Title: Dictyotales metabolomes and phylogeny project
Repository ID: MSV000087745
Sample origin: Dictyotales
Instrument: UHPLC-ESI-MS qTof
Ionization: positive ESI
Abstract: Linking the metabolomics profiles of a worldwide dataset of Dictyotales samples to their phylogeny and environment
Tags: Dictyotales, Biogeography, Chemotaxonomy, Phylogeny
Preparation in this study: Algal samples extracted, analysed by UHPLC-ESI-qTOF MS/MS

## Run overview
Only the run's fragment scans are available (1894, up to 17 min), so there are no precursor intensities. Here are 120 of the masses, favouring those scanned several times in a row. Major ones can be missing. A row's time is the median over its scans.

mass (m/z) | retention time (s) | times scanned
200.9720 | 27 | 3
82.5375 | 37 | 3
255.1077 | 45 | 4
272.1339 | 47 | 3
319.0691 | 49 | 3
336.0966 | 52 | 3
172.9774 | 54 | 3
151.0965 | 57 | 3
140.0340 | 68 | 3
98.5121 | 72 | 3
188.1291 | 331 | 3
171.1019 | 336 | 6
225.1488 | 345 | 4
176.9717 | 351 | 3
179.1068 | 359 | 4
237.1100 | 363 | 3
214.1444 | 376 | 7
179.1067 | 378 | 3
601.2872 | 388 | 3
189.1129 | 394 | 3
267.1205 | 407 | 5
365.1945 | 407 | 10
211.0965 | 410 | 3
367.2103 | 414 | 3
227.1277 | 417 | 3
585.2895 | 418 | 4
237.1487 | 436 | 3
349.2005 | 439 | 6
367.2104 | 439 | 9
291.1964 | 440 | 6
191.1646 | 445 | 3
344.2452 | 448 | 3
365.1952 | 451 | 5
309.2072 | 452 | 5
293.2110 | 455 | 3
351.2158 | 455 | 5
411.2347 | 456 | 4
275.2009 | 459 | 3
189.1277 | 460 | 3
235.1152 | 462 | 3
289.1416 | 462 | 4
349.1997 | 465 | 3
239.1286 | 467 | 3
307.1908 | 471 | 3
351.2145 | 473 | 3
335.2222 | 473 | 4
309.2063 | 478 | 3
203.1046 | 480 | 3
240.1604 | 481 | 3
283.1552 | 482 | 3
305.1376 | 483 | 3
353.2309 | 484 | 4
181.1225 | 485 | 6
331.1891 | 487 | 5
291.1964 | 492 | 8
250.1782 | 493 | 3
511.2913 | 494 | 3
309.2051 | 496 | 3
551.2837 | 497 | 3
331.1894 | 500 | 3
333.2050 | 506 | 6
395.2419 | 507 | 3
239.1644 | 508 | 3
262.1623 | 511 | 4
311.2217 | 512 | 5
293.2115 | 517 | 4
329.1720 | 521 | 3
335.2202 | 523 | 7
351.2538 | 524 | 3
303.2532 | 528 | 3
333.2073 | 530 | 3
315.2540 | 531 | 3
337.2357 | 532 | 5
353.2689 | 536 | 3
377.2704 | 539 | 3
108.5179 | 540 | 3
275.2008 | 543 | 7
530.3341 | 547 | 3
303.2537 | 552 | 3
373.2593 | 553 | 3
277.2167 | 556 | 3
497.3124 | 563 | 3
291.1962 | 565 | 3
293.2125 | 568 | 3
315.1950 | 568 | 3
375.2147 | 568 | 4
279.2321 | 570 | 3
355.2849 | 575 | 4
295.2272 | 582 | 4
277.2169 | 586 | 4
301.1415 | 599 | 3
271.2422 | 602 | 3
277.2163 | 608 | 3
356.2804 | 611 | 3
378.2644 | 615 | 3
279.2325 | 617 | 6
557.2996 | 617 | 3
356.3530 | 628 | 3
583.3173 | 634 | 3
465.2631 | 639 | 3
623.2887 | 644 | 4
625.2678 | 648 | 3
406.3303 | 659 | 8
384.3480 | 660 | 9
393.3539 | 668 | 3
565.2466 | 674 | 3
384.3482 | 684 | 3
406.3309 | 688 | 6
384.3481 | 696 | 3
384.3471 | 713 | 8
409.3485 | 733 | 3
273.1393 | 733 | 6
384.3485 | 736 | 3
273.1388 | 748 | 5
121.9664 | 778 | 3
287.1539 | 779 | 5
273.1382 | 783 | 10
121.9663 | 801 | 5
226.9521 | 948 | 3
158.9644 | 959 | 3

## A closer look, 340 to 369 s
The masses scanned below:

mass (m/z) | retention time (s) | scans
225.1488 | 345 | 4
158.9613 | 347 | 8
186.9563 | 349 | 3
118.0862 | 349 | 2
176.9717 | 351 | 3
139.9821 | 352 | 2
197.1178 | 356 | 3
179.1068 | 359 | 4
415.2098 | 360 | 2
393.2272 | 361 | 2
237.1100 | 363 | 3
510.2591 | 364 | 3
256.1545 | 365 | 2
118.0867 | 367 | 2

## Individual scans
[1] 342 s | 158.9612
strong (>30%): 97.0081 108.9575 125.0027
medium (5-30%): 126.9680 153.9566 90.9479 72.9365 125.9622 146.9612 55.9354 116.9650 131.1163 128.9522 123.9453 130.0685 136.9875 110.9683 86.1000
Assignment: Likely inorganic or metal-containing ion.

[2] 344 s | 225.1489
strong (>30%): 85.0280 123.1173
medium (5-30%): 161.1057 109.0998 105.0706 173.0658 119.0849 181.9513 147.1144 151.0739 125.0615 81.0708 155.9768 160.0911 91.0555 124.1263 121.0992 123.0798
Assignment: Likely formula C13H20O3 ([M+H]+, ion C13H21O3+).
Peak formulas, by exact mass:
  81.0708 C6H9+
  85.0280 C4H5O2+
  105.0706 C8H9+
  119.0849 C9H11+
  123.0798 C8H11O+
  123.1173 C9H15+
Possible structures for C13H20O3 [M+H]+ (probability):
  CC(=O)CC(=O)C1=C(C)CC(O)CC1(C)C: 10%
  none of these: 90%

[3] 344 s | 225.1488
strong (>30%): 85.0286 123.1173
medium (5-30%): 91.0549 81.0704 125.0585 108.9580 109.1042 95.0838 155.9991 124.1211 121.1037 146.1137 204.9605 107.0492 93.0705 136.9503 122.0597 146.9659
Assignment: Likely formula C13H20O3 ([M+H]+, ion C13H21O3+).
Peak formulas, by exact mass:
  81.0704 C6H9+
  85.0286 C4H5O2+
  91.0549 C7H7+
  93.0705 C7H9+
  107.0492 C7H7O+
  123.1173 C9H15+

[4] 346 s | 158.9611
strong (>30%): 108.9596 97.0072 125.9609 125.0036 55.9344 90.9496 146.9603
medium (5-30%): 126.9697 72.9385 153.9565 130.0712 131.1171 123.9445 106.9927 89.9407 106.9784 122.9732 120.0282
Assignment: Likely inorganic or metal-containing ion.

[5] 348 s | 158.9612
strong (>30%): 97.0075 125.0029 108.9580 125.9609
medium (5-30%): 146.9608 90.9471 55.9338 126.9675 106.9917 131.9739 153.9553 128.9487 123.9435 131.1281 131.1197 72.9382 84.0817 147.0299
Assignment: Likely inorganic or metal-containing ion.

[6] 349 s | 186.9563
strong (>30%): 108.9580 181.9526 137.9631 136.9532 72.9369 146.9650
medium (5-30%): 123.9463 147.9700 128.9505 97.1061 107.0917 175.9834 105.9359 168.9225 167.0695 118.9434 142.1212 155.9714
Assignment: Likely inorganic or metal-containing ion. This scan alone may not settle the call.

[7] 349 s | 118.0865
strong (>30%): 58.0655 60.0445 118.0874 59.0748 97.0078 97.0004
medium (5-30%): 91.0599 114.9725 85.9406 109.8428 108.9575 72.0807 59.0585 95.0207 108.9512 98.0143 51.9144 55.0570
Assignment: The ion is C5H12NO2+.

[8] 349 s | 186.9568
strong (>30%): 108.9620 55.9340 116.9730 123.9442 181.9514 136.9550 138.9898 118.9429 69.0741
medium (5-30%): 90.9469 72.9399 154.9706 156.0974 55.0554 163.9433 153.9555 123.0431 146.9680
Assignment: Likely inorganic or metal-containing ion.

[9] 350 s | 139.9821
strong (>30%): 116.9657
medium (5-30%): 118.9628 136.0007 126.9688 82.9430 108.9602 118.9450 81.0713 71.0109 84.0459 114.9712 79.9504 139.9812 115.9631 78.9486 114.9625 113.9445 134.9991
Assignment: Likely inorganic or metal-containing ion.

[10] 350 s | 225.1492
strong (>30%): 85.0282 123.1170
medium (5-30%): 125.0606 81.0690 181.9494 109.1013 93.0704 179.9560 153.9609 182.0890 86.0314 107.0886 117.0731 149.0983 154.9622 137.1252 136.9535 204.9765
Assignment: Ion formula probably C13H21O3+.
Peak formulas, by exact mass:
  81.0690 C6H9+
  85.0282 C4H5O2+
  93.0704 C7H9+
  109.1013 C8H13+
  123.1170 C9H15+
  125.0606 C7H9O2+
Possible structures for C13H20O3 [M+H]+ (probability):
  CC(=O)CC(=O)C1=C(C)CC(O)CC1(C)C: 20%
  none of these: 80%

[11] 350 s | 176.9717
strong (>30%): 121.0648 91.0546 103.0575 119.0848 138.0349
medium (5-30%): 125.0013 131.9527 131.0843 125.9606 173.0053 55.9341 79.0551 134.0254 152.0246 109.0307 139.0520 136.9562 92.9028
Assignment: No formula scored well. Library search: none.

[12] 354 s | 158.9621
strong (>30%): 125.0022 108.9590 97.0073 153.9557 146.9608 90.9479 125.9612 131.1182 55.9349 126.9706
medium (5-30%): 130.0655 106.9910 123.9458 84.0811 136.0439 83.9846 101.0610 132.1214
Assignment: Likely salt cluster ion.

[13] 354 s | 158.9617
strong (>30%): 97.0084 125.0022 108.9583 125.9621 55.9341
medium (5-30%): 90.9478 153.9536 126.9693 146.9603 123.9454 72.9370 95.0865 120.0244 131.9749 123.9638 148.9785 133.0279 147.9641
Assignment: Likely salt cluster ion.

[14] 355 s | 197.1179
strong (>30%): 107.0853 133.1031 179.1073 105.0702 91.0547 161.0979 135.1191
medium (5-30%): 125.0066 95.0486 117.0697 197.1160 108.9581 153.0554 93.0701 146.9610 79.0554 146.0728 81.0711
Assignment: Likely Loliolide, CC1(C)CC(O)CC2(C)OC(=O)C=C12 (C11H16O3, [M+H]+).
Peak formulas, by exact mass:
  91.0547 C7H7+
  93.0701 C7H9+
  95.0486 C6H7O+
  105.0702 C8H9+
  107.0853 C8H11+
  117.0697 C9H9+
  146.0728 C10H10O+•
  153.0554 C8H9O3+
  179.1073 C11H15O2+
  197.1160 precursor
Possible structures for C11H16O3 [M+H]+ (probability):
  Loliolide, CC1(C)CC(O)CC2(C)OC(=O)C=C12: 85%
  none of these: 15%

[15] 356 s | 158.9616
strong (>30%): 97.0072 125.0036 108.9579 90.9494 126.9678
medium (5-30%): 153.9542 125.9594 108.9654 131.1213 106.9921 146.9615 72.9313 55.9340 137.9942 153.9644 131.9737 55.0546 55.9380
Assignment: Likely salt cluster ion.

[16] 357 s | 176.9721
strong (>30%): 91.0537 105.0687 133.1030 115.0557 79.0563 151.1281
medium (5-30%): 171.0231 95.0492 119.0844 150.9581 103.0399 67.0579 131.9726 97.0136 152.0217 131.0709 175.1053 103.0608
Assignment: No formula scored well. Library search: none.

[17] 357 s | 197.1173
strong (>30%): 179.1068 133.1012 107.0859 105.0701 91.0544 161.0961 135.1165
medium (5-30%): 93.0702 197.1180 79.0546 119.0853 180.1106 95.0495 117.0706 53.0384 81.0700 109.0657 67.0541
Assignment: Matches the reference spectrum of Loliolide. Formula C11H16O3, ion [M+H]+, structure CC1(C)CC(O)CC2(C)OC(=O)C=C12. Regioisomers cannot be ruled out by MS2.
Peak formulas, by exact mass:
  79.0546 C6H7+
  81.0700 C6H9+
  91.0544 C7H7+
  93.0702 C7H9+
  95.0495 C6H7O+
  105.0701 C8H9+
  107.0859 C8H11+
  109.0657 C7H9O+
  117.0706 C9H9+
  119.0853 C9H11+
  133.1012 C10H13+
  135.1165 C10H15+
  161.0961 C11H13O+
  179.1068 C11H15O2+
  197.1180 precursor

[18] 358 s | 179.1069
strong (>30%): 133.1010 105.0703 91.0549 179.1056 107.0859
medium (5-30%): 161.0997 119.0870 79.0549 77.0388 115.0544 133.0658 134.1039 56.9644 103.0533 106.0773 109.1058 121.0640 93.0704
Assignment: Likely formula C11H14O2 ([M+H]+, ion C11H15O2+).
Peak formulas, by exact mass:
  77.0388 C6H5+
  79.0549 C6H7+
  91.0549 C7H7+
  93.0704 C7H9+
  105.0703 C8H9+
  106.0773 C8H10+•
  107.0859 C8H11+
  115.0544 C9H7+
  121.0640 C8H9O+
  133.0658 C9H9O+
  133.1010 C10H13+
  179.1056 precursor

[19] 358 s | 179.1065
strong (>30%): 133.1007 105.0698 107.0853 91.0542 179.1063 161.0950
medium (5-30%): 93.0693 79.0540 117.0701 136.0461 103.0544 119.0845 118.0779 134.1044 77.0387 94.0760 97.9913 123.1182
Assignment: The ion is C11H15O2+.
Peak formulas, by exact mass:
  77.0387 C6H5+
  79.0540 C6H7+
  91.0542 C7H7+
  93.0693 C7H9+
  103.0544 C8H7+
  105.0698 C8H9+
  107.0853 C8H11+
  117.0701 C9H9+
  133.1007 C10H13+
  179.1063 precursor

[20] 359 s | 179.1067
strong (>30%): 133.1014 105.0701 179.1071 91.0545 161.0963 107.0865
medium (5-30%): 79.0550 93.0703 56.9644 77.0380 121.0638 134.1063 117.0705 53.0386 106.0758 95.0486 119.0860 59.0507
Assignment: Likely formula C11H14O2 ([M+H]+, ion C11H15O2+).
Peak formulas, by exact mass:
  53.0386 C4H5+
  77.0380 C6H5+
  79.0550 C6H7+
  91.0545 C7H7+
  93.0703 C7H9+
  95.0486 C6H7O+
  105.0701 C8H9+
  107.0865 C8H11+
  117.0705 C9H9+
  119.0860 C9H11+
  133.1014 C10H13+
  161.0963 C11H13O+
  179.1071 precursor

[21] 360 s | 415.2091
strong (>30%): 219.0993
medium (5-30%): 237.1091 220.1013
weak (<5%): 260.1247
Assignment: The ion is C22H32NaO6+.
Peak formulas, by exact mass:
  219.0993 C11H16NaO3+
  237.1091 C11H18NaO4+

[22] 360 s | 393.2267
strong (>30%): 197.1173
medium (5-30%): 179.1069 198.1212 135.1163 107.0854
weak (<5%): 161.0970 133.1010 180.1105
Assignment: The ion is C22H33O6+.
Peak formulas, by exact mass:
  107.0854 C8H11+
  135.1163 C10H15+
  161.0970 C11H13O+
  179.1069 C11H15O2+
  197.1173 C11H17O3+

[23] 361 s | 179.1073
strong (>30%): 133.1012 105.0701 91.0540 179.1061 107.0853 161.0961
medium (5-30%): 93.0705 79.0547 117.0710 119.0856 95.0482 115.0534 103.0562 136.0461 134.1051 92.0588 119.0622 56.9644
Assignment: Likely formula C11H14O2 ([M+H]+, ion C11H15O2+).
Peak formulas, by exact mass:
  79.0547 C6H7+
  91.0540 C7H7+
  93.0705 C7H9+
  105.0701 C8H9+
  107.0853 C8H11+
  115.0534 C9H7+
  119.0856 C9H11+
  133.1012 C10H13+
  161.0961 C11H13O+
  179.1061 precursor

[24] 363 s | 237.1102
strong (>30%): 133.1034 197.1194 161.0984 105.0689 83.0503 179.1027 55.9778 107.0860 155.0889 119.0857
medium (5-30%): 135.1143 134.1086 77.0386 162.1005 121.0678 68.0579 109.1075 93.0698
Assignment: Ion formula probably C11H18NaO4+. This scan alone may not settle the call. Much of the strong signal is not assigned to this ion.

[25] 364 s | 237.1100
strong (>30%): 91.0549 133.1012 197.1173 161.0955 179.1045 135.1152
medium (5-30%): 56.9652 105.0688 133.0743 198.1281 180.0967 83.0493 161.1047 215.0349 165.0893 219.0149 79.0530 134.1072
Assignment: Ion formula probably C11H18NaO4+.
Peak formulas, by exact mass:
  83.0493 C5H7O+
  91.0549 C7H7+
  133.1012 C10H13+
  161.0955 C11H13O+
  165.0893 C8H14NaO2+
  179.1045 C9H16NaO2+
  197.1173 C11H17O3+

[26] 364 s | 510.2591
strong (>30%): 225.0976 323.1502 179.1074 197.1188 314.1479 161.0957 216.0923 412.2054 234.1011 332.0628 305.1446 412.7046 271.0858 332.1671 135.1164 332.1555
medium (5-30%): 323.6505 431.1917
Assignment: Fragments with one fitting formula: 135.1164 C10H15+. No formula scored well. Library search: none.

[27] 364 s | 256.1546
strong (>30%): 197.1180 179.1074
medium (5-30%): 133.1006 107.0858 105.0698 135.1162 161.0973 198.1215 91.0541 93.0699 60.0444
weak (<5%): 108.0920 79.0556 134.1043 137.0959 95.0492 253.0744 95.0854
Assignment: Likely formula C13H18O4 ([M+NH4]+, ion C13H22NO4+).
Peak formulas, by exact mass:
  91.0541 C7H7+
  93.0699 C7H9+
  105.0698 C8H9+
  107.0858 C8H11+
  133.1006 C10H13+
  135.1162 C10H15+
  161.0973 C11H13O+
  179.1074 C11H15O2+
  197.1180 C11H17O3+

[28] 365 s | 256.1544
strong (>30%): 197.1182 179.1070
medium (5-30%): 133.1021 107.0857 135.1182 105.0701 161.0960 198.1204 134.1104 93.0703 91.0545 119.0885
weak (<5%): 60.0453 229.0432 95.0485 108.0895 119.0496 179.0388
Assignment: Likely formula C13H18O4 ([M+NH4]+, ion C13H22NO4+).
Peak formulas, by exact mass:
  91.0545 C7H7+
  93.0703 C7H9+
  95.0485 C6H7O+
  105.0701 C8H9+
  107.0857 C8H11+
  133.1021 C10H13+
  161.0960 C11H13O+
  179.1070 C11H15O2+
  197.1182 C11H17O3+

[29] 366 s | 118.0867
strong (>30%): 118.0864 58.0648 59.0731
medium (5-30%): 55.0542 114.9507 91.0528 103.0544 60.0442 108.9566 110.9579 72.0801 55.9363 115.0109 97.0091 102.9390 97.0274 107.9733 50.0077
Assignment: The ion is C5H12NO2+.

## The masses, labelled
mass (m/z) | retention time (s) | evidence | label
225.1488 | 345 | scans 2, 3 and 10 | probably C13H20O3 [M+H]+
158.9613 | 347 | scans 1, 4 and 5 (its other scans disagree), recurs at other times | probably an inorganic or metal-containing ion (perhaps background, or a peak's tail)
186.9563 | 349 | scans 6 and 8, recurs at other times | probably an inorganic or metal-containing ion (perhaps background, or a peak's tail)
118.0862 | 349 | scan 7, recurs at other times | probably C5H12NO2+ (perhaps background, or a peak's tail)
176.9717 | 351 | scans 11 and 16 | unknown
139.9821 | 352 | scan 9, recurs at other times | probably an inorganic or metal-containing ion (perhaps background, or a peak's tail)
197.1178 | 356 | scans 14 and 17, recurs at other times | likely Loliolide, C11H16O3 [M+H]+ (perhaps background, or a peak's tail)
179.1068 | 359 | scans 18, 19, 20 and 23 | probably C11H14O2 [M+H]+
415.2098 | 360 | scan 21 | C22H32NaO6+
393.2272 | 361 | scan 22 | C22H33O6+
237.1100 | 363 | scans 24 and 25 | tentatively C11H18NaO4+ (the spectrum may be mixed)
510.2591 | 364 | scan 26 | unknown
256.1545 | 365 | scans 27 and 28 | probably C13H18O4 [M+NH4]+
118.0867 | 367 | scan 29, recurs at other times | probably C5H12NO2+ (perhaps background, or a peak's tail)